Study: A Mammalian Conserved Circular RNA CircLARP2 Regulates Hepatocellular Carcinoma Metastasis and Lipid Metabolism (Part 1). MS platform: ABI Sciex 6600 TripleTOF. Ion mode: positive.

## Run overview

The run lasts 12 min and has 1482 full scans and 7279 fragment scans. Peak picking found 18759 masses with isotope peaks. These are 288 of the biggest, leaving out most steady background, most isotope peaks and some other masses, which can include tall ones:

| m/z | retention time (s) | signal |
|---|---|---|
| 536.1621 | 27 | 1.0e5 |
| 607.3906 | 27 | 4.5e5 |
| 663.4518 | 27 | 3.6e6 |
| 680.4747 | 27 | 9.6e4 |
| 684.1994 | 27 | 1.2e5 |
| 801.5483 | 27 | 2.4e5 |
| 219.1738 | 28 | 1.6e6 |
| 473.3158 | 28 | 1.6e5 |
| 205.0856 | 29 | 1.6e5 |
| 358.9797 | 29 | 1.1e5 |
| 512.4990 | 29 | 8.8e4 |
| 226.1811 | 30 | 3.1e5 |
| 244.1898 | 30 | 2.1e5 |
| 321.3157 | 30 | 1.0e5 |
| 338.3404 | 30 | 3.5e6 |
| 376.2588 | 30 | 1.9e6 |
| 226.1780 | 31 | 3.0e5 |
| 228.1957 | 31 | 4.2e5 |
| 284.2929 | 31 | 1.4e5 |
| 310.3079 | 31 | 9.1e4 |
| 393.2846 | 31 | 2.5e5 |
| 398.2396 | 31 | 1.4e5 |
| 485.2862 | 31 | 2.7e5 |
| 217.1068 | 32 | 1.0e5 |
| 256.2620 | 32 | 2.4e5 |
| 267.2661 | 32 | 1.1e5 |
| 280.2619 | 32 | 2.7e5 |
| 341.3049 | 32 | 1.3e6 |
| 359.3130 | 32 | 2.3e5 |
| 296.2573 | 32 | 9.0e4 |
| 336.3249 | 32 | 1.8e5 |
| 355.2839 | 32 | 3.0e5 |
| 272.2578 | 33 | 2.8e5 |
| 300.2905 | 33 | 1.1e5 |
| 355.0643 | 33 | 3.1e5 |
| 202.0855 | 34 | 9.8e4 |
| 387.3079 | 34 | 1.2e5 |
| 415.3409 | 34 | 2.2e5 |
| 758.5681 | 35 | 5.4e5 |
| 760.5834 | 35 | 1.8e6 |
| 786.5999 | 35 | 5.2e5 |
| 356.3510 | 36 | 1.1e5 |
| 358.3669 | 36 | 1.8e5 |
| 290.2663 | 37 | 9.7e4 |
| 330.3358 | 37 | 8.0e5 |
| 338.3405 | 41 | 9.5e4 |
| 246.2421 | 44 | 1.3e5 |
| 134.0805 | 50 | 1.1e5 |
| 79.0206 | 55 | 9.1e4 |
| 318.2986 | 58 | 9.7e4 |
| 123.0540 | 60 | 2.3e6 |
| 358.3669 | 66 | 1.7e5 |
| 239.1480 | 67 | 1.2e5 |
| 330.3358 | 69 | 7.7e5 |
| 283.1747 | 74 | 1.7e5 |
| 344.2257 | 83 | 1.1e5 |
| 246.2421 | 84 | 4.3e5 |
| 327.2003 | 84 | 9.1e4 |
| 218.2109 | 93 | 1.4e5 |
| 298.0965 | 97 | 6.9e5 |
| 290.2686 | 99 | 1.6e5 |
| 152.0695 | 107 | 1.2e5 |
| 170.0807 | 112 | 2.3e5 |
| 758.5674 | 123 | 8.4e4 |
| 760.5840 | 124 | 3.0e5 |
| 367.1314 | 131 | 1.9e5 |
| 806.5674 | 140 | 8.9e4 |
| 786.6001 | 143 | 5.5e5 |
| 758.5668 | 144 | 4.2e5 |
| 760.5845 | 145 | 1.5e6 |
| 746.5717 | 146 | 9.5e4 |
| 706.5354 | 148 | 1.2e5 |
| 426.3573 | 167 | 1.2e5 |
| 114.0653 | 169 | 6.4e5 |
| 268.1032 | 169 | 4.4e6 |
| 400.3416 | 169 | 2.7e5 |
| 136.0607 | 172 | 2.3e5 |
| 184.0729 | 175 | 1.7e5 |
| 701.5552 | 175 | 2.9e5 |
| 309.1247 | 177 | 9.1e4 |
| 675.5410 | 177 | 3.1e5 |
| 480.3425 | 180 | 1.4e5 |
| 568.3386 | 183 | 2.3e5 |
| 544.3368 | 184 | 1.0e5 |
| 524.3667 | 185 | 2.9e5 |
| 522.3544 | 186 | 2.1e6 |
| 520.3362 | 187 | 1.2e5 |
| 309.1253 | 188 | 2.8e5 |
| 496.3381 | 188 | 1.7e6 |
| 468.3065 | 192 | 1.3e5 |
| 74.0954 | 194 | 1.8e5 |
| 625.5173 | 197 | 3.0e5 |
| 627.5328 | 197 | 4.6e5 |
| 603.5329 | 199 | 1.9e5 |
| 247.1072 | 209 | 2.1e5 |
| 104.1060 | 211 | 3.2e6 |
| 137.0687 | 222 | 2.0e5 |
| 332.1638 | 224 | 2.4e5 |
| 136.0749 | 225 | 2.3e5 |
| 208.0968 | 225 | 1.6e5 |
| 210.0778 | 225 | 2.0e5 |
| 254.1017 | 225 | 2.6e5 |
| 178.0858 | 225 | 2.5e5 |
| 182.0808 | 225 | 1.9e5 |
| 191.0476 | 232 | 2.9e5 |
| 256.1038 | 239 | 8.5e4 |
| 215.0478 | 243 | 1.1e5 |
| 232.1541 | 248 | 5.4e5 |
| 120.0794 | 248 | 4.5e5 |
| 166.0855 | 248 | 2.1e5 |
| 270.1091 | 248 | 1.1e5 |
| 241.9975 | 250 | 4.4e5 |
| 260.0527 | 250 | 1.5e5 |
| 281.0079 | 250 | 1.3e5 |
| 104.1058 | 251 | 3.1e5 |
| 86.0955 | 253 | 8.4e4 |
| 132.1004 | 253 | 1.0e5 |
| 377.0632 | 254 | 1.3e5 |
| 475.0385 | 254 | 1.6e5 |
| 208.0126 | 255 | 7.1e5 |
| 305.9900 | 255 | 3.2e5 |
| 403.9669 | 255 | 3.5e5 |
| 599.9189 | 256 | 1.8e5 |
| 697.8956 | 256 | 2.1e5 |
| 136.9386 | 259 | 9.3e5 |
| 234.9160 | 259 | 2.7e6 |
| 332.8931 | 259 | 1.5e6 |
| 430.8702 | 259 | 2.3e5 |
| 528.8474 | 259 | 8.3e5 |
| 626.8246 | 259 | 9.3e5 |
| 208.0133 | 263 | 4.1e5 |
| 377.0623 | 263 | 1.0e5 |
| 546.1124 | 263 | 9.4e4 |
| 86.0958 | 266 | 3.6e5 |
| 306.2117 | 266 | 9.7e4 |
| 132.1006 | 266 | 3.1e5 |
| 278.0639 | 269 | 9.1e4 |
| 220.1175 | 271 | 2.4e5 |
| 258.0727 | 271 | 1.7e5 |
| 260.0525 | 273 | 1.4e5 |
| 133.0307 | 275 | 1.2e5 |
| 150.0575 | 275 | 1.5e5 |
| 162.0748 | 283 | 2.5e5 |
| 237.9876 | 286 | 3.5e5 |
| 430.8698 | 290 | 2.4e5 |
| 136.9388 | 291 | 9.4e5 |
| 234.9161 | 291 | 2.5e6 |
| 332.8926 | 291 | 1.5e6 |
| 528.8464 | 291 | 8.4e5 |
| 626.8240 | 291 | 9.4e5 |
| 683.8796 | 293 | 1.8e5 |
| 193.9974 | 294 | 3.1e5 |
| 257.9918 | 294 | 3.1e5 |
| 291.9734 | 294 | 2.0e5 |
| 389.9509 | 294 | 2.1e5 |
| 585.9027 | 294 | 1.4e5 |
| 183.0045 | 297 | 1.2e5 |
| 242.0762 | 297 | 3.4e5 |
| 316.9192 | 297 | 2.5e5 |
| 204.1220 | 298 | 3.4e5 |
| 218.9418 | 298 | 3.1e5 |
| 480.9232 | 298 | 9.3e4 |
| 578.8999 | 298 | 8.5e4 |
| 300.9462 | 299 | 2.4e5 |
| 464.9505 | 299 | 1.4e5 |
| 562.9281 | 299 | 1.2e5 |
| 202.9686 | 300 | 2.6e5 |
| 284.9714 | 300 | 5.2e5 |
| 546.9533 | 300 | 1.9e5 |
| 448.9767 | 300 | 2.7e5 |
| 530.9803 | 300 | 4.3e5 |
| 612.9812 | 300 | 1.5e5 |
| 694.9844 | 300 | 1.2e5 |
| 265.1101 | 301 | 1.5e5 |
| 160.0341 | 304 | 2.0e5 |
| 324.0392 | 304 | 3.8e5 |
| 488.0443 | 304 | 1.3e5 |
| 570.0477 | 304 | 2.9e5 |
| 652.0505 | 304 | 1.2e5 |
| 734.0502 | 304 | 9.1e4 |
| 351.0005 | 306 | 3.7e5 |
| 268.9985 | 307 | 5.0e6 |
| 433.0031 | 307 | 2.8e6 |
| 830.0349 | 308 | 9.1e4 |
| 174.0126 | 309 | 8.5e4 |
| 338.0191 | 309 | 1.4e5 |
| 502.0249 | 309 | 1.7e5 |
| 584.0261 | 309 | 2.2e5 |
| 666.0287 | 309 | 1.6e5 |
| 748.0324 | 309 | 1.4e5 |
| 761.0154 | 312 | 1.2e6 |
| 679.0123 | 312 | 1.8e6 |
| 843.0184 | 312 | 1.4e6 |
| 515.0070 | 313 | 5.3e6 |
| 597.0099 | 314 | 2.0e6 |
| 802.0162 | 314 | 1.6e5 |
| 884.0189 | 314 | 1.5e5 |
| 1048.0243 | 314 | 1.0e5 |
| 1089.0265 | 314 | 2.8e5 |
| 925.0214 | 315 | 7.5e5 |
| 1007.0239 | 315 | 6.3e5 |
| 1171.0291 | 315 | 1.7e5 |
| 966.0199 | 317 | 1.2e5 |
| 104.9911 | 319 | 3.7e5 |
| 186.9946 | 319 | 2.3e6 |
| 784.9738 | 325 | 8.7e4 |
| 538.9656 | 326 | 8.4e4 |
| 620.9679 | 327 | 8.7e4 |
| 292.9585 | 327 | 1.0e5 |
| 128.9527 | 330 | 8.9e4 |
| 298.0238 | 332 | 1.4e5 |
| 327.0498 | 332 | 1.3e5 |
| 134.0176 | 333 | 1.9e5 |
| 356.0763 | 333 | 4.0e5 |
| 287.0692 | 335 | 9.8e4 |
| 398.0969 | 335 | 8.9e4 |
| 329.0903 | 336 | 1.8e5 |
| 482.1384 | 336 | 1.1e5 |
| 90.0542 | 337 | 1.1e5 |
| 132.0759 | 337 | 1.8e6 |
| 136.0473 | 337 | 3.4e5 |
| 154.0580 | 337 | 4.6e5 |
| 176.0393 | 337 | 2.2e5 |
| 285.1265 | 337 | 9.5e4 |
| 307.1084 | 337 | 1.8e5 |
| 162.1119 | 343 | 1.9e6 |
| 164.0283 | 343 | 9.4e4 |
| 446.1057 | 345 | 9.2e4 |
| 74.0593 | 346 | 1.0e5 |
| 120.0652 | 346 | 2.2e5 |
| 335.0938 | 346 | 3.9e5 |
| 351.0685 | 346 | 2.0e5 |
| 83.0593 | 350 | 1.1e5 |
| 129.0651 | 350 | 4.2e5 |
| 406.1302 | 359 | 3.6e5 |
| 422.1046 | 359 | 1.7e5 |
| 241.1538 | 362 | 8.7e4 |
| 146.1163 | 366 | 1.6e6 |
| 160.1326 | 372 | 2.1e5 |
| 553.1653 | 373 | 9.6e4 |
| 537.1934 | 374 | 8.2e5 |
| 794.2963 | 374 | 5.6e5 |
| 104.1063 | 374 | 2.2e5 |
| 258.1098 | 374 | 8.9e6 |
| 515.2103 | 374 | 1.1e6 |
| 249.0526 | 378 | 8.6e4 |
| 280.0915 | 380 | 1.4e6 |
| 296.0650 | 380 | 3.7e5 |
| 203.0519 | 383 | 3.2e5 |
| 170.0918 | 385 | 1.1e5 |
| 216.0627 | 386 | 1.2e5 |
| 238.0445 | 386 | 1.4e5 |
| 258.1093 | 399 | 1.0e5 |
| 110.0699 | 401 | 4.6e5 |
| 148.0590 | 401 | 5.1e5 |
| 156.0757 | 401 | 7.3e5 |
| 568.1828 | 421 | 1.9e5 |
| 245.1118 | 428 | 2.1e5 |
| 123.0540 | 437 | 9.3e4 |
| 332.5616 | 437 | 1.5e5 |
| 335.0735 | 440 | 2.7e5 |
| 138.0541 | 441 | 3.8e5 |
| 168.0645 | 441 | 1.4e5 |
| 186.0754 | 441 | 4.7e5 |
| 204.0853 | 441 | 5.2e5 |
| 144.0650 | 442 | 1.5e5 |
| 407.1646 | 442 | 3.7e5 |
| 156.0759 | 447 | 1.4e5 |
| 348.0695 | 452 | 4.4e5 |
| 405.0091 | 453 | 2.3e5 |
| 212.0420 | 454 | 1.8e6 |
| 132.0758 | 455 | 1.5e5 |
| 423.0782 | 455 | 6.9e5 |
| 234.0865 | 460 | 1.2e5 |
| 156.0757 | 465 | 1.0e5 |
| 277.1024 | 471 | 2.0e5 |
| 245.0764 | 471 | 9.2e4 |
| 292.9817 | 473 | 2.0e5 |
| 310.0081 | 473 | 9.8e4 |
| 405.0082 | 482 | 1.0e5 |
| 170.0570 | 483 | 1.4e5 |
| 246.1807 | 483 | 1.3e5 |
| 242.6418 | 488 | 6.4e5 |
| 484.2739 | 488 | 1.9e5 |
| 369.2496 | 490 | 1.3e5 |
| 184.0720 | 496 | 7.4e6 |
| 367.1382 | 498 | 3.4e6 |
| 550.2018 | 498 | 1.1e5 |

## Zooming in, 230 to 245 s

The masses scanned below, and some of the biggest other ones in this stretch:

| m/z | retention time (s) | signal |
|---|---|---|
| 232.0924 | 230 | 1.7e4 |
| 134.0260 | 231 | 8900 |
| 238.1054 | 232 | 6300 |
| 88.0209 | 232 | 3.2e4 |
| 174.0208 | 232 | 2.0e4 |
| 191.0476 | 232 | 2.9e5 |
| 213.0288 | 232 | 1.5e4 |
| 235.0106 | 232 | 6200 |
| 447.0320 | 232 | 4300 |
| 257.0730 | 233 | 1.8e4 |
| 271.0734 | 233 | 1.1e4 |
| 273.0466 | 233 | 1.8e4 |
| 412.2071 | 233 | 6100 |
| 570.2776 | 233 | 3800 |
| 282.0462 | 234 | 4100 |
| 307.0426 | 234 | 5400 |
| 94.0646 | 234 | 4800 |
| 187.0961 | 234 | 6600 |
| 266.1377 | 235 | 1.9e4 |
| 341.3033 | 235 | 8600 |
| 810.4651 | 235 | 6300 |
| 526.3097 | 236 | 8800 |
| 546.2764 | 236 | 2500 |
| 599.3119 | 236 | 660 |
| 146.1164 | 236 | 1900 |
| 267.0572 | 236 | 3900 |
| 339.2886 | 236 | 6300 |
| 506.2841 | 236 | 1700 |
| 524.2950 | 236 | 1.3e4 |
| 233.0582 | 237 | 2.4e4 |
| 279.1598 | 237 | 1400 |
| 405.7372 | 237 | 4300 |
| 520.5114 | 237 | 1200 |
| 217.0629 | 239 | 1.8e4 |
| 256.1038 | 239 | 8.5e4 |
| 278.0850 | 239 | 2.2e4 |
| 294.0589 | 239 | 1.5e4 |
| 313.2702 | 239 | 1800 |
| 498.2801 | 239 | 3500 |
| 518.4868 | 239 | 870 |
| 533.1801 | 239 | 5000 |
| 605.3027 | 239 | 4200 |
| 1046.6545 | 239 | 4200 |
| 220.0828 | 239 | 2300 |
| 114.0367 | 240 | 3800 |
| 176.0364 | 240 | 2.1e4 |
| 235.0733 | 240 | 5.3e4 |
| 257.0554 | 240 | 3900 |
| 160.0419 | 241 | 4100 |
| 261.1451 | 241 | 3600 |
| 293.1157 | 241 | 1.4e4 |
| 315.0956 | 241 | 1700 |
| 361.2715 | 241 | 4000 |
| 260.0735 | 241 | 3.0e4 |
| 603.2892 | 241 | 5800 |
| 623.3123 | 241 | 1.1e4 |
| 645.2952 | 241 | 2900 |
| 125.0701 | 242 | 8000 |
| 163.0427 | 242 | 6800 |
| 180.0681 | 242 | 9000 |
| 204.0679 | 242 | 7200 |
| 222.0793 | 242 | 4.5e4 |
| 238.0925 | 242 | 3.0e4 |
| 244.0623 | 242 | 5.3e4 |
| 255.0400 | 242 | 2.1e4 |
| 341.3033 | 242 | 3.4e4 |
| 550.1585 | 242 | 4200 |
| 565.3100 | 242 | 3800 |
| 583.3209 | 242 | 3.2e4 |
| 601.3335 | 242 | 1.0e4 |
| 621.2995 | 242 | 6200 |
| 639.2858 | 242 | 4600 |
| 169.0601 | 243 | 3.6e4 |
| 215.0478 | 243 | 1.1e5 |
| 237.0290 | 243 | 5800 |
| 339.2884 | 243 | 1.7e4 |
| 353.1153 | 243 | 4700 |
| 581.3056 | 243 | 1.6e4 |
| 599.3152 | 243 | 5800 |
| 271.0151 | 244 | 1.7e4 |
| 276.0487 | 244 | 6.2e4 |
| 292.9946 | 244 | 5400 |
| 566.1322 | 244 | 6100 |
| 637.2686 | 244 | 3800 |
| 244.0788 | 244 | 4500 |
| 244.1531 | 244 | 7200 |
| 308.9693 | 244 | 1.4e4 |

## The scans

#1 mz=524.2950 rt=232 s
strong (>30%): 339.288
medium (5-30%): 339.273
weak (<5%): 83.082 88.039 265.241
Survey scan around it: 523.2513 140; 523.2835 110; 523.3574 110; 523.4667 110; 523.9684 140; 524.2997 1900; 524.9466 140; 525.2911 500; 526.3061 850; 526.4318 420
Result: Ion formula C24H47NO9P+; adduct and structure open. Class: Glycerophospholipids. A better scan would help confirm this.
Assigned peaks: 88.039 C3H6NO2+; 339.288 C21H39O3+

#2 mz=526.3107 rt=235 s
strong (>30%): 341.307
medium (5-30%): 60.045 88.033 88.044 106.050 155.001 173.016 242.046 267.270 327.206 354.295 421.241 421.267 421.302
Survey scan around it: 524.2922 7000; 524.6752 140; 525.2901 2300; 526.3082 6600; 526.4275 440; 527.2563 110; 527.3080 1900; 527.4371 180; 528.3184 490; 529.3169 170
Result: Tentatively the lipid LPS 18:0 (C24H48NO9P, [M+H]+).
Assigned peaks: 60.045 C2H6NO+; 106.050 C3H8NO3+; 267.270 C18H35O+; 341.307 C21H41O3+

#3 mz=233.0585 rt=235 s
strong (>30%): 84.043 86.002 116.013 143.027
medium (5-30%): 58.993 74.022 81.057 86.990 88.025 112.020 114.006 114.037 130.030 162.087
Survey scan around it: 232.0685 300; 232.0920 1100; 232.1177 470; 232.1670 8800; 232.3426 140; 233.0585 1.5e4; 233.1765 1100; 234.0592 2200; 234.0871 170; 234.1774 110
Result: Ion formula probably C8H13N2O4S+.
Assigned peaks: 84.043 C4H6NO+; 86.990 C3H3OS+; 112.020 C5H6NS+; 114.037 C5H8NS+; 143.027 C5H7N2OS+

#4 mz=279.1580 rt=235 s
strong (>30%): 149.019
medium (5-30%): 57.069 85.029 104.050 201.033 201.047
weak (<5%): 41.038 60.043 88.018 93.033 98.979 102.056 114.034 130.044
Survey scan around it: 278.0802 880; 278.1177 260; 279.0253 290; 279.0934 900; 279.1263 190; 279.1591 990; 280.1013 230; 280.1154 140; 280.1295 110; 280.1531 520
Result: Ion formula C16H23O4+; adduct and structure open. Some main peaks are unassigned, so the spectrum may be mixed. The spectrum may be mixed.

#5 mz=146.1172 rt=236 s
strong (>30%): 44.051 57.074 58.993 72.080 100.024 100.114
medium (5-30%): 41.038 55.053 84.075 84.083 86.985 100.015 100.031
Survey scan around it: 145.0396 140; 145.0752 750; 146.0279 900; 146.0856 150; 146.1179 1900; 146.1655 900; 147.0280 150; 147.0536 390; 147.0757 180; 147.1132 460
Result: Ion formula C7H16NO2+; adduct and structure open. Some main peaks are unassigned, so the spectrum may be mixed. The spectrum may be mixed.

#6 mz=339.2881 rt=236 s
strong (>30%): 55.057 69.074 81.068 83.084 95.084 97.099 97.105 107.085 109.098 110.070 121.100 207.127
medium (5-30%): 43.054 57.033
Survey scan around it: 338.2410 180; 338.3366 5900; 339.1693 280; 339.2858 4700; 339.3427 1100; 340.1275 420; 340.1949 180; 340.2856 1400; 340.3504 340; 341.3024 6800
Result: Ion formula C21H39O3+; adduct and structure open. Some main peaks are unassigned, so the spectrum may be mixed.

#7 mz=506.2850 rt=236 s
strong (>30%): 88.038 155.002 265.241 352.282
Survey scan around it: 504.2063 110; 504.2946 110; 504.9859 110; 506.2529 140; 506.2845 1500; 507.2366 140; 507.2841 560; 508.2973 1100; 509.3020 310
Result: Tentatively the lipid LPS 18:1 (C24H46NO9P, [M+H-H2O]+). A better scan would help confirm this.
Assigned peaks: 88.038 C3H6NO2+; 352.282 C21H38NO3+

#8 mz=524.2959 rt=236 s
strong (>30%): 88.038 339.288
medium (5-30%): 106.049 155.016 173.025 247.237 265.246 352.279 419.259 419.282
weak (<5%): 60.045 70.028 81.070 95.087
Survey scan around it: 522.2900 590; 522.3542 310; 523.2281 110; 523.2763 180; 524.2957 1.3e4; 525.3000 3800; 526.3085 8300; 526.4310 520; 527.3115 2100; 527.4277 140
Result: Probably LPS 18:1, C24H46NO9P, as [M+H]+.
Assigned peaks: 88.038 C3H6NO2+; 106.049 C3H8NO3+; 339.288 C21H39O3+

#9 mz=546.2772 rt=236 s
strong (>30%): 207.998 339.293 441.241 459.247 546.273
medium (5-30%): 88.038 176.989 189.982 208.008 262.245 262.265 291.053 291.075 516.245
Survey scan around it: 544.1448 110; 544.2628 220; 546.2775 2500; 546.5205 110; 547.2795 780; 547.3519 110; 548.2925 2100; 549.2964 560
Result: Comes out with scan 8, and the two masses fit one molecule, C24H46NO9P, as [M+H]+ there and [M+Na]+ here. Without that clue: Small ions: 88.038 C3H6NO2+. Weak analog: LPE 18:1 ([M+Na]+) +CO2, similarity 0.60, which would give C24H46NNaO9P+.

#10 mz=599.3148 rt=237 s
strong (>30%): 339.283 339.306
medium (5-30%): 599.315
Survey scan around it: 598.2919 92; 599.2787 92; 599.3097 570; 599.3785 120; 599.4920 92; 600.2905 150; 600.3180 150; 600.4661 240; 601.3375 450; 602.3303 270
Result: C27H52O12P+; most likely C27H51O12P as [M+H]+. No structure assigned. Class: Glycerophospholipids. A better scan would help confirm this.
Assigned peaks: 339.306 C25H39+; 599.315 C27H52O12P+ precursor

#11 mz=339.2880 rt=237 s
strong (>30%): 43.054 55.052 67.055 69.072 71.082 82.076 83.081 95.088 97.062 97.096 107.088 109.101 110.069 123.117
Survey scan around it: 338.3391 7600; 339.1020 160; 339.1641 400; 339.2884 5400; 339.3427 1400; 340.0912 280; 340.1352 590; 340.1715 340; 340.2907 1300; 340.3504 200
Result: Ion formula C21H39O3+; adduct and structure open. Some main peaks are unassigned, so the spectrum may be mixed.

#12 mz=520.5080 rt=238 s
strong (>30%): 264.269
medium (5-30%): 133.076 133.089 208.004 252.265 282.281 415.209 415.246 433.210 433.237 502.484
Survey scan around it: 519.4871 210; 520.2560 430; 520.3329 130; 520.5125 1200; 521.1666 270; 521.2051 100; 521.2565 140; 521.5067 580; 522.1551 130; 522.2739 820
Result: Ion formula C34H66NO2+; adduct and structure open.

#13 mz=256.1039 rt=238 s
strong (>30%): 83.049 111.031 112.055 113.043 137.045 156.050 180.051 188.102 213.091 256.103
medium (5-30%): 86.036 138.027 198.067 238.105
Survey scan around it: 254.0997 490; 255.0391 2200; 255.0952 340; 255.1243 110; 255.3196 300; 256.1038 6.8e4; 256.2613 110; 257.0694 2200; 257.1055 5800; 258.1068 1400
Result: Ion formula probably C9H14N5O4+. Another ion of the same compound would help confirm this.
Assigned peaks: 83.049 C5H7O+; 137.045 C5H5N4O+; 180.051 C6H6N5O2+; 188.102 C7H14N3O3+; 256.103 C9H14N5O4+ precursor

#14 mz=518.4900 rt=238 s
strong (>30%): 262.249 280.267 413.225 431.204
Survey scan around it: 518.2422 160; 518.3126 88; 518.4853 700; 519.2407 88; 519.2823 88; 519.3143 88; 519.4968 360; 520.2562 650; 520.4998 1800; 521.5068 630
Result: Ion formula probably C34H64NO2+. Some main peaks are unassigned, so the spectrum may be mixed.

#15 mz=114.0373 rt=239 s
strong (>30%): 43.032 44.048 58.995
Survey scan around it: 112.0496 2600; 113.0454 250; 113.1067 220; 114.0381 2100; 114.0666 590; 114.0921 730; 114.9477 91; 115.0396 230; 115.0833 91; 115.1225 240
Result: Ion formula C5H8NS+; adduct and structure open. May be an in-source fragment. Some main peaks are unassigned, so the spectrum may be mixed.

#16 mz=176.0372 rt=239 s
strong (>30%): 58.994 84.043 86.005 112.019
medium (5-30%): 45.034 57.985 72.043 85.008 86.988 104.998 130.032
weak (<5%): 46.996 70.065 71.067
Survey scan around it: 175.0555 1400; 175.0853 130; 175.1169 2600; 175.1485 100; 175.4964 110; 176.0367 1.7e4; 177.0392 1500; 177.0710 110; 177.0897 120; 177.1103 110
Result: Ion formula C6H10NO3S+; adduct and structure open. Class: Carboxylic acids and derivatives.
Possible structures for C6H9NO3S [M+H]+ (probability): 0.26 2-acetyl-1,3-thiazolidine-4-carboxylic acid, CC(=O)C1NC(C(=O)O)CS1; 0.05 O=CCC1NC(C(=O)O)CS1 (in silico); 0.03 O=CC=CNC(CS)C(=O)O (in silico); 0.66 not listed
Assigned peaks: 45.034 C2H5O+; 46.996 CH3S+; 58.994 C2H3S+; 70.065 C4H8N+; 84.043 C4H6NO+; 86.005 C3H4NS+; 130.032 C5H8NOS+

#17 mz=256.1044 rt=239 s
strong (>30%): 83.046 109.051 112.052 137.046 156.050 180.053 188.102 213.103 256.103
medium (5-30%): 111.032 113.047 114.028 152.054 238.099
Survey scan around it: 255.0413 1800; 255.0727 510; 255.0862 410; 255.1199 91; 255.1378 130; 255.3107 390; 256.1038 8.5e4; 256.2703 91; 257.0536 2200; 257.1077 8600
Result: Ion formula probably C9H14N5O4+. Another ion of the same compound would help confirm this.
Assigned peaks: 109.051 C4H5N4+; 114.028 C3H4N3O2+; 137.046 C5H5N4O+; 188.102 C7H14N3O3+; 256.103 C9H14N5O4+ precursor

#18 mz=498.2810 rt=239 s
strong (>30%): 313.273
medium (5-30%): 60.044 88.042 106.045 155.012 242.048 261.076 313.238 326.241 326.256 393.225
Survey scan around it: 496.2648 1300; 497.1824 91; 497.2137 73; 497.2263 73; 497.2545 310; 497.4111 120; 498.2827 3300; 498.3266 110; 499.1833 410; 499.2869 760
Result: Ion formula C22H45NO9P+; adduct and structure open.
Assigned peaks: 60.044 C2H6NO+; 261.076 C14H13O5+; 313.238 C18H33O4+; 313.273 C19H37O3+; 393.225 C22H33O6+

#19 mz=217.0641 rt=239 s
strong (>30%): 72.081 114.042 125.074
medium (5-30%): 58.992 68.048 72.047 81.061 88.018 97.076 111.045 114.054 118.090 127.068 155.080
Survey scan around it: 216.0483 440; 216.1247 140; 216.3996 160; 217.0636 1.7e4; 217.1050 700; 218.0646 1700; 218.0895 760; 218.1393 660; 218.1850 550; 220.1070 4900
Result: Ion formula C8H13N2O3S+; adduct and structure open. Another ion of the same compound would help confirm this.
Assigned peaks: 68.048 C4H6N+; 72.081 C4H10N+; 97.076 C5H9N2+; 111.045 C6H7O2+; 114.054 C5H8NO2+; 155.080 C7H11N2O2+

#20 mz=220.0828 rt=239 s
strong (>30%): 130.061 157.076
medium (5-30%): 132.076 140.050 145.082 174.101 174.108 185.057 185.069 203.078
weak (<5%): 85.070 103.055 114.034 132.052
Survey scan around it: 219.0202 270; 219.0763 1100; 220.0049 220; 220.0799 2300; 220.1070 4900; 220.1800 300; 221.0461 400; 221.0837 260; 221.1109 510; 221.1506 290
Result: Ion formula probably C9H10N5O2+. Another ion of the same compound would help confirm this. Some main peaks are unassigned, so the spectrum may be mixed. The spectrum may be mixed.

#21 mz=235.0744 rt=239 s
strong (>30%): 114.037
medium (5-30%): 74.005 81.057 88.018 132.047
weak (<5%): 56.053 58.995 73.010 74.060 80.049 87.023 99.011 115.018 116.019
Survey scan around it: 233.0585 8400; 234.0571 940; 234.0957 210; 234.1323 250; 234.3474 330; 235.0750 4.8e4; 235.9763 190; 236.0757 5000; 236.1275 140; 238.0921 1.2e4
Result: C8H15N2O4S+; most likely C8H14N2O4S as [M+H]+. No structure assigned. Class: Carboxylic acids and derivatives.
Assigned peaks: 58.995 C2H3S+; 74.005 C2H4NS+; 74.060 C3H8NO+; 80.049 C5H6N+; 114.037 C5H8NS+; 132.047 C5H10NOS+

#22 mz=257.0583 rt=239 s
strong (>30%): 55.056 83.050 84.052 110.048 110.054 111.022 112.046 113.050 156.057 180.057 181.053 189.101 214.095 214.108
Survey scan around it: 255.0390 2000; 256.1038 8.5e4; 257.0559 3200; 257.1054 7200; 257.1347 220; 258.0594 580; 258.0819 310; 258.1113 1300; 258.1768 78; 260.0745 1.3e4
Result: Elutes with scan 21, and the two masses fit one molecule, C8H14N2O4S, as [M+H]+ there and [M+Na]+ here. The ion is then C8H14N2NaO4S+.
Assigned peaks: 83.050 C5H7O+; 181.053 C6H13O4S+

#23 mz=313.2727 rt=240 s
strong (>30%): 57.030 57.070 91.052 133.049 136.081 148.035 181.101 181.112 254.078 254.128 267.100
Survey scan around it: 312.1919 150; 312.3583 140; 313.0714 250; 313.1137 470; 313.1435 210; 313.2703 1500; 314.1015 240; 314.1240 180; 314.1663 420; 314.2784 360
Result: Ion formula C19H37O3+; adduct and structure open. May be an in-source fragment. Some main peaks are unassigned, so the spectrum may be mixed.

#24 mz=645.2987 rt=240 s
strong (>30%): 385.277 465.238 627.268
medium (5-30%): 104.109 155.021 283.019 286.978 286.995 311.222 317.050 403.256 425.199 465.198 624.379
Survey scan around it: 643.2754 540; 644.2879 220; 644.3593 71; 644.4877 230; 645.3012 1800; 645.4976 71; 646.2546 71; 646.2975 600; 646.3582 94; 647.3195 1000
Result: Precursor loses C6H12O6 to 465.238. Ranked ion formulas (unconfirmed): C33H45N2O11+ 0.15.

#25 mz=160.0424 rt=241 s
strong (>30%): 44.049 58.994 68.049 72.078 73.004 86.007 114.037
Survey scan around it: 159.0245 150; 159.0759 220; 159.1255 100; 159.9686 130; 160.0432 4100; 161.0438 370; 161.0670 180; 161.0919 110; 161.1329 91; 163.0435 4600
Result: Ion formula probably C6H10NO2S+.
Assigned peaks: 44.049 C2H6N+; 58.994 C2H3S+; 68.049 C4H6N+; 114.037 C5H8NS+

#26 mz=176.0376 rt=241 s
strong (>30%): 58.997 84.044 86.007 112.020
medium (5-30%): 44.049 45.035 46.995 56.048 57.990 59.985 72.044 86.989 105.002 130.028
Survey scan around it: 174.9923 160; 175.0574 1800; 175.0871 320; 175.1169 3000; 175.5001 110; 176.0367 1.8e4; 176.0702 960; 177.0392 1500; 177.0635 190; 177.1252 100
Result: Ion formula probably C6H10NO3S+. This spectrum alone may not be enough to confirm it.

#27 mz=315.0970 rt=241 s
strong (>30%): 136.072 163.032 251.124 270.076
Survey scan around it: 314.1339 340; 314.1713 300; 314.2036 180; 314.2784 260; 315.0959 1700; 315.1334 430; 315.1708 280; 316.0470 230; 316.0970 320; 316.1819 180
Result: C11H20N2NaO5S+; most likely C11H20N2O5S as [M+Na]+. No structure assigned. Class: Carboxylic acids and derivatives. Another ion of the same compound would help confirm this.
Assigned peaks: 136.072 C6H11NNaO+; 270.076 C10H17NNaO4S+

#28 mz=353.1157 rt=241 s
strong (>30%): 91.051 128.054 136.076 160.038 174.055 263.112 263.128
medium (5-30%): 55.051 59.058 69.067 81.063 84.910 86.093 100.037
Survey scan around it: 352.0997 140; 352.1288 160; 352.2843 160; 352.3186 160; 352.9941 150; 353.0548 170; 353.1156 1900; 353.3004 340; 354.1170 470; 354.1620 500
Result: Ranked ion formulas (unconfirmed): C16H21N2O5S+ 0.23.

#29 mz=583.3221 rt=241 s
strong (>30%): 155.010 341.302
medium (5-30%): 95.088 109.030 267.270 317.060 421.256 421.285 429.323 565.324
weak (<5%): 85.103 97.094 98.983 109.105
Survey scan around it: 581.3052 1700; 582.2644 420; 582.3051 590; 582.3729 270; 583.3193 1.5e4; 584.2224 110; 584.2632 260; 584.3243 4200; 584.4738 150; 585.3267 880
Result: Probably LPI 18:0, C27H53O12P, as [M+H-H2O]+.
Assigned peaks: 155.010 C3H8O5P+; 267.270 C18H35O+; 341.302 C21H41O3+; 421.256 C24H37O6+; 421.285 C25H42O3P+; 429.323 C24H45O6+

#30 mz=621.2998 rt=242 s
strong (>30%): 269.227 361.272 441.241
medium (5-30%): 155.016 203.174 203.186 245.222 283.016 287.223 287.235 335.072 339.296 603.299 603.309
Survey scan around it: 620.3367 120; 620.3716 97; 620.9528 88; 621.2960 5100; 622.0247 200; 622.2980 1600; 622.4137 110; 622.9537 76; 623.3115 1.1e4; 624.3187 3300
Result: [M+Na]+ of LPI 18:1, C27H51O12P. Another ion of the same compound would help confirm this.
Assigned peaks: 269.227 C20H29+; 287.223 C16H31O4+; 441.241 C21H39NaO6P+

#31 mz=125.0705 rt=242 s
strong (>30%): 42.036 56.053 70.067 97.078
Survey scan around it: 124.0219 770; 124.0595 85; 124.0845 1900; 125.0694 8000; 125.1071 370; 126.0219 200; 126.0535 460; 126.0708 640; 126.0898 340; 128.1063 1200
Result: C6H9N2O+; most likely C6H8N2O as [M+H]+. No structure assigned. Some main peaks are unassigned, so the spectrum may be mixed.

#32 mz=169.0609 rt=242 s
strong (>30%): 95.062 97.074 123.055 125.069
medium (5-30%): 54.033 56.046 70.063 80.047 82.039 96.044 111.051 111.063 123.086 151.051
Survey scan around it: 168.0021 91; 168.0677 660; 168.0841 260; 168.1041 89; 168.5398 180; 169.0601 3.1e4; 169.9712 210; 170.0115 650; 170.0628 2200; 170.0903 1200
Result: Ion formula probably C7H9N2O3+. May be an in-source fragment.

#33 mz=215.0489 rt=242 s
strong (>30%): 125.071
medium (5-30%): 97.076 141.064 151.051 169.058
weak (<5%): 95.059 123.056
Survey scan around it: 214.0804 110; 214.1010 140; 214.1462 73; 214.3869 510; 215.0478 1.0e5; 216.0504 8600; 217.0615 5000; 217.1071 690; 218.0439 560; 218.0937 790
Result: Ion formula probably C8H11N2O3S+.
Assigned peaks: 97.076 C5H9N2+; 125.071 C6H9N2O+; 141.064 C6H9N2O2+; 151.051 C7H7N2O2+

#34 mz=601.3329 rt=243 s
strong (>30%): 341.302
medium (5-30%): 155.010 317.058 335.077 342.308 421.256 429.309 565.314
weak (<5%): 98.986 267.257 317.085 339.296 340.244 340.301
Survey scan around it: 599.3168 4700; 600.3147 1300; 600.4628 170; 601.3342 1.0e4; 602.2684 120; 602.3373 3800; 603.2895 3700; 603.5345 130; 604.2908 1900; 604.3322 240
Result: Comes out with scan 29, and the two masses fit one molecule, C27H53O12P, as [M+H-H2O]+ there and [M+H]+ here. Probably LPI 18:0, C27H53O12P, as [M+H]+.
Assigned peaks: 155.010 C3H8O5P+; 341.302 C21H41O3+; 421.256 C24H37O6+; 429.309 C24H46O4P+; 565.314 C27H50O10P+

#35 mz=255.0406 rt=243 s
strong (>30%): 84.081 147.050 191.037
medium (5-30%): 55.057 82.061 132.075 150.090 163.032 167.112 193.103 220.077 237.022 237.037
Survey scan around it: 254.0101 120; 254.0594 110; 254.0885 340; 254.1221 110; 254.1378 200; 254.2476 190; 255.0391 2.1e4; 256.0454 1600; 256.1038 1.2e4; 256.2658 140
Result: Ion formula probably C8H12N2NaO4S+. Another ion of the same compound would help confirm this.

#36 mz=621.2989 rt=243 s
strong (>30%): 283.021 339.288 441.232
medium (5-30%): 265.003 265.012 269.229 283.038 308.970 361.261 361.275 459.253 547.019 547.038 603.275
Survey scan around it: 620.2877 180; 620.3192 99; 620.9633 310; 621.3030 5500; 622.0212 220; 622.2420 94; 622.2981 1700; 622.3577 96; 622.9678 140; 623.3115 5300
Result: Ion formula C27H51NaO12P+; adduct and structure open. A better scan would help confirm this.

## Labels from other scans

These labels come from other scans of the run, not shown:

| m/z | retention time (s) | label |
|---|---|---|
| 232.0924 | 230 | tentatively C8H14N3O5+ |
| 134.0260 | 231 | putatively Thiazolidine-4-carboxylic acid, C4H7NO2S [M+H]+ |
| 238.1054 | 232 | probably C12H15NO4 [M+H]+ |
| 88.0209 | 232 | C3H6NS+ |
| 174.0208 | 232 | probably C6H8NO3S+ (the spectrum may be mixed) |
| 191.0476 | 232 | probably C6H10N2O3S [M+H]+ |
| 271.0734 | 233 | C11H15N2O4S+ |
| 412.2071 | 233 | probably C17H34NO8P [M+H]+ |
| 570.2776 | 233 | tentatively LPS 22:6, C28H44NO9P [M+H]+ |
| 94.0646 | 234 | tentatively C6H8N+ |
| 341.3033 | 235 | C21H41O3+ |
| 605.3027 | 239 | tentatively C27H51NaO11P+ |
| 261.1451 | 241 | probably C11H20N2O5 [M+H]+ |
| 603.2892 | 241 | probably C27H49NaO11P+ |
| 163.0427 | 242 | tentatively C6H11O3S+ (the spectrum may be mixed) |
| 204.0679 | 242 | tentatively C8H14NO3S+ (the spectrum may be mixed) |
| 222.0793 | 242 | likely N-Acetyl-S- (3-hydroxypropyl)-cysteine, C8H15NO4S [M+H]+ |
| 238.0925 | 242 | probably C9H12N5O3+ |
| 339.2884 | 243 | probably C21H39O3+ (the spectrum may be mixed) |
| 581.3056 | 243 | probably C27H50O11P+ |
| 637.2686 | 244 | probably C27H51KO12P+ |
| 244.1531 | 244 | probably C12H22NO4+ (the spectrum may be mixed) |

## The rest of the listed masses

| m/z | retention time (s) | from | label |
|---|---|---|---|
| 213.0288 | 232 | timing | probably [M+Na]+ of the molecule that gives 191.0476 (C6H10N2O3S) |
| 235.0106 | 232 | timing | probably [M+2Na-H]+ of the molecule that gives 191.0476 (C6H10N2O3S) |
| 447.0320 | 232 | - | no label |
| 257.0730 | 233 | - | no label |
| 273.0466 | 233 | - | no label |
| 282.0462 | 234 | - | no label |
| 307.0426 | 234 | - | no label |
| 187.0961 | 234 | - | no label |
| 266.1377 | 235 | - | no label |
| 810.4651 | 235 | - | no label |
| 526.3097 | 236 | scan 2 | tentatively LPS 18:0, C24H48NO9P [M+H]+ |
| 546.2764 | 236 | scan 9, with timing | probably [M+Na]+ of the molecule that gives 524.2950 (likely LPS 18:1) |
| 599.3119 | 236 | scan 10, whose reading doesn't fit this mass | no label |
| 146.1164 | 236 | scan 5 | probably C7H16NO2+ (the spectrum may be mixed) |
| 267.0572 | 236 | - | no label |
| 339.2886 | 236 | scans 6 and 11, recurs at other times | probably C21H39O3+ (the spectrum may be mixed) (perhaps background, or a peak's tail) |
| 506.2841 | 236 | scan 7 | tentatively LPS 18:1, C24H46NO9P [M+H-H2O]+ |
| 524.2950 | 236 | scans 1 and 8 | likely LPS 18:1, C24H46NO9P [M+H]+ |
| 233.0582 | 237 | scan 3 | tentatively C8H13N2O4S+ |
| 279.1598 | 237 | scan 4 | probably C16H23O4+ (the spectrum may be mixed) |
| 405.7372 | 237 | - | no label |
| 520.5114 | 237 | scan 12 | probably C34H66NO2+ |
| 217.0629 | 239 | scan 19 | probably C8H13N2O3S+ |
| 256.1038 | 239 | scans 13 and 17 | tentatively C9H14N5O4+, which with 278.0850, 294.0589 and 533.1801 fits [M+H]+ of C9H13N5O4 |
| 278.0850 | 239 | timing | probably [M+Na]+ of the molecule that gives 256.1038 (tentatively C9H13N5O4) |
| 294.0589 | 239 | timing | probably [M+K]+ of the molecule that gives 256.1038 (tentatively C9H13N5O4) |
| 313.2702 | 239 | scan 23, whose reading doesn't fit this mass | no label |
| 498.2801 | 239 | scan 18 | C22H45NO9P+ |
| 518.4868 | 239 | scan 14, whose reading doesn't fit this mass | no label |
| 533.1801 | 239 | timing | probably [2M+Na]+ of the molecule that gives 256.1038 (tentatively C9H13N5O4) |
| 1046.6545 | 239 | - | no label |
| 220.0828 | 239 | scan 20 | tentatively C9H10N5O2+ (the spectrum may be mixed) |
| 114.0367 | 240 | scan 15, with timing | C5H8NS+, probably an in-source fragment of the molecule that gives 235.0733 (C8H14N2O4S) |
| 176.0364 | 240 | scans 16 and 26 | C6H10NO3S+ |
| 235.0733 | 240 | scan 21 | probably C8H14N2O4S [M+H]+ |
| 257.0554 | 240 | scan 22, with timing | probably [M+Na]+ of the molecule that gives 235.0733 (C8H14N2O4S) |
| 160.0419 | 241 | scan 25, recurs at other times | tentatively C6H10NO2S+ (perhaps background, or a peak's tail) |
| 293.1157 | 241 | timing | probably [M+H]+ of the molecule that gives 315.0956 (C11H20N2O5S) |
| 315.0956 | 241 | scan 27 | probably C11H20N2O5S [M+Na]+ |
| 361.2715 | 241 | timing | probably an in-source fragment of the molecule that gives 621.2995 (likely LPI 18:1) |
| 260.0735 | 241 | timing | probably [M+Na]+ of the molecule that gives 238.0925 (C9H11N5O3) |
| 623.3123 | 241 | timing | probably [M+Na]+ of the molecule that gives 601.3335 (likely LPI 18:0) |
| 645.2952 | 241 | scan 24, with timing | probably [M+2Na-H]+ of the molecule that gives 601.3335 (likely LPI 18:0) |
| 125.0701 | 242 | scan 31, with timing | C6H9N2O+, probably an in-source fragment of the molecule that gives 215.0478 (tentatively C8H11N2O3S+) |
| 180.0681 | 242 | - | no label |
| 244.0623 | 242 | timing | probably [M+Na]+ of the molecule that gives 222.0793 (likely N-Acetyl-S- (3-hydroxypropyl)-cysteine) |
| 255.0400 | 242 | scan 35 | tentatively C8H12N2NaO4S+ |
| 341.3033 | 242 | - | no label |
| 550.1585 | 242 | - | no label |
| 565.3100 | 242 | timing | probably [M+H-2H2O]+ of the molecule that gives 601.3335 (likely LPI 18:0) |
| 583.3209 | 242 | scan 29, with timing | probably [M+H-H2O]+ of the molecule that gives 601.3335 (likely LPI 18:0) |
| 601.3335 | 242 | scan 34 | likely LPI 18:0, C27H53O12P [M+H]+ |
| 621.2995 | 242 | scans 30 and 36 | likely LPI 18:1, C27H51O12P [M+Na]+ |
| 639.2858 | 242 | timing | probably [M+K]+ of the molecule that gives 601.3335 (likely LPI 18:0) |
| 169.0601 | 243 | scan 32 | tentatively C7H9N2O3+ |
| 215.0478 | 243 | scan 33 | tentatively C8H11N2O3S+ |
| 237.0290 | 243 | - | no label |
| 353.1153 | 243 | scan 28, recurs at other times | no label (perhaps background, or a peak's tail) |
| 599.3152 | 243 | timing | probably [M+H]+ of the molecule that gives 621.2995 (likely LPI 18:1) |
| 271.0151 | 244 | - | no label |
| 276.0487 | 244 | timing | probably [M+K]+ of the molecule that gives 238.0925 (C9H11N5O3) |
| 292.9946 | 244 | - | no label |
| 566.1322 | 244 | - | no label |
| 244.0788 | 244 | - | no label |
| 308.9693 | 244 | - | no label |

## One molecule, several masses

- At 232 s, 3 masses probably come from one molecule, C6H10N2O3S: 191.0476 [M+H]+, 213.0288 [M+Na]+ and 235.0106 [M+2Na-H]+.
- At 236 s, 2 masses probably come from one molecule, likely LPS 18:1 (C24H46NO9P): 524.2950 [M+H]+ and 546.2764 [M+Na]+.
- At 239 s, 4 masses probably come from one molecule, C9H13N5O4: 256.1038 [M+H]+, 278.0850 [M+Na]+, 294.0589 [M+K]+ and 533.1801 [2M+Na]+.
- At 240 s, 3 masses probably come from one molecule, C8H14N2O4S: 235.0733 [M+H]+, 257.0554 [M+Na]+ and 114.0367 fragment.
- At 241 s, 2 masses probably come from one molecule, C11H20N2O5S: 315.0956 [M+Na]+ and 293.1157 [M+H]+.
- At 242 s, 6 masses probably come from one molecule, likely LPI 18:0 (C27H53O12P): 601.3335 [M+H]+, 623.3123 [M+Na]+, 639.2858 [M+K]+, 583.3209 [M+H-H2O]+, 565.3100 [M+H-2H2O]+ and 645.2952 [M+2Na-H]+.
- At 242 s, 3 masses probably come from one molecule, likely LPI 18:1 (C27H51O12P): 621.2995 [M+Na]+, 599.3152 [M+H]+ and 361.2715 fragment.
- At 242 s, 2 masses probably come from one molecule, likely N-Acetyl-S- (3-hydroxypropyl)-cysteine (C8H15NO4S): 222.0793 [M+H]+ and 244.0623 [M+Na]+.
- At 242 s, 3 masses probably come from one molecule, C9H11N5O3: 238.0925 [M+H]+, 260.0735 [M+Na]+ and 276.0487 [M+K]+.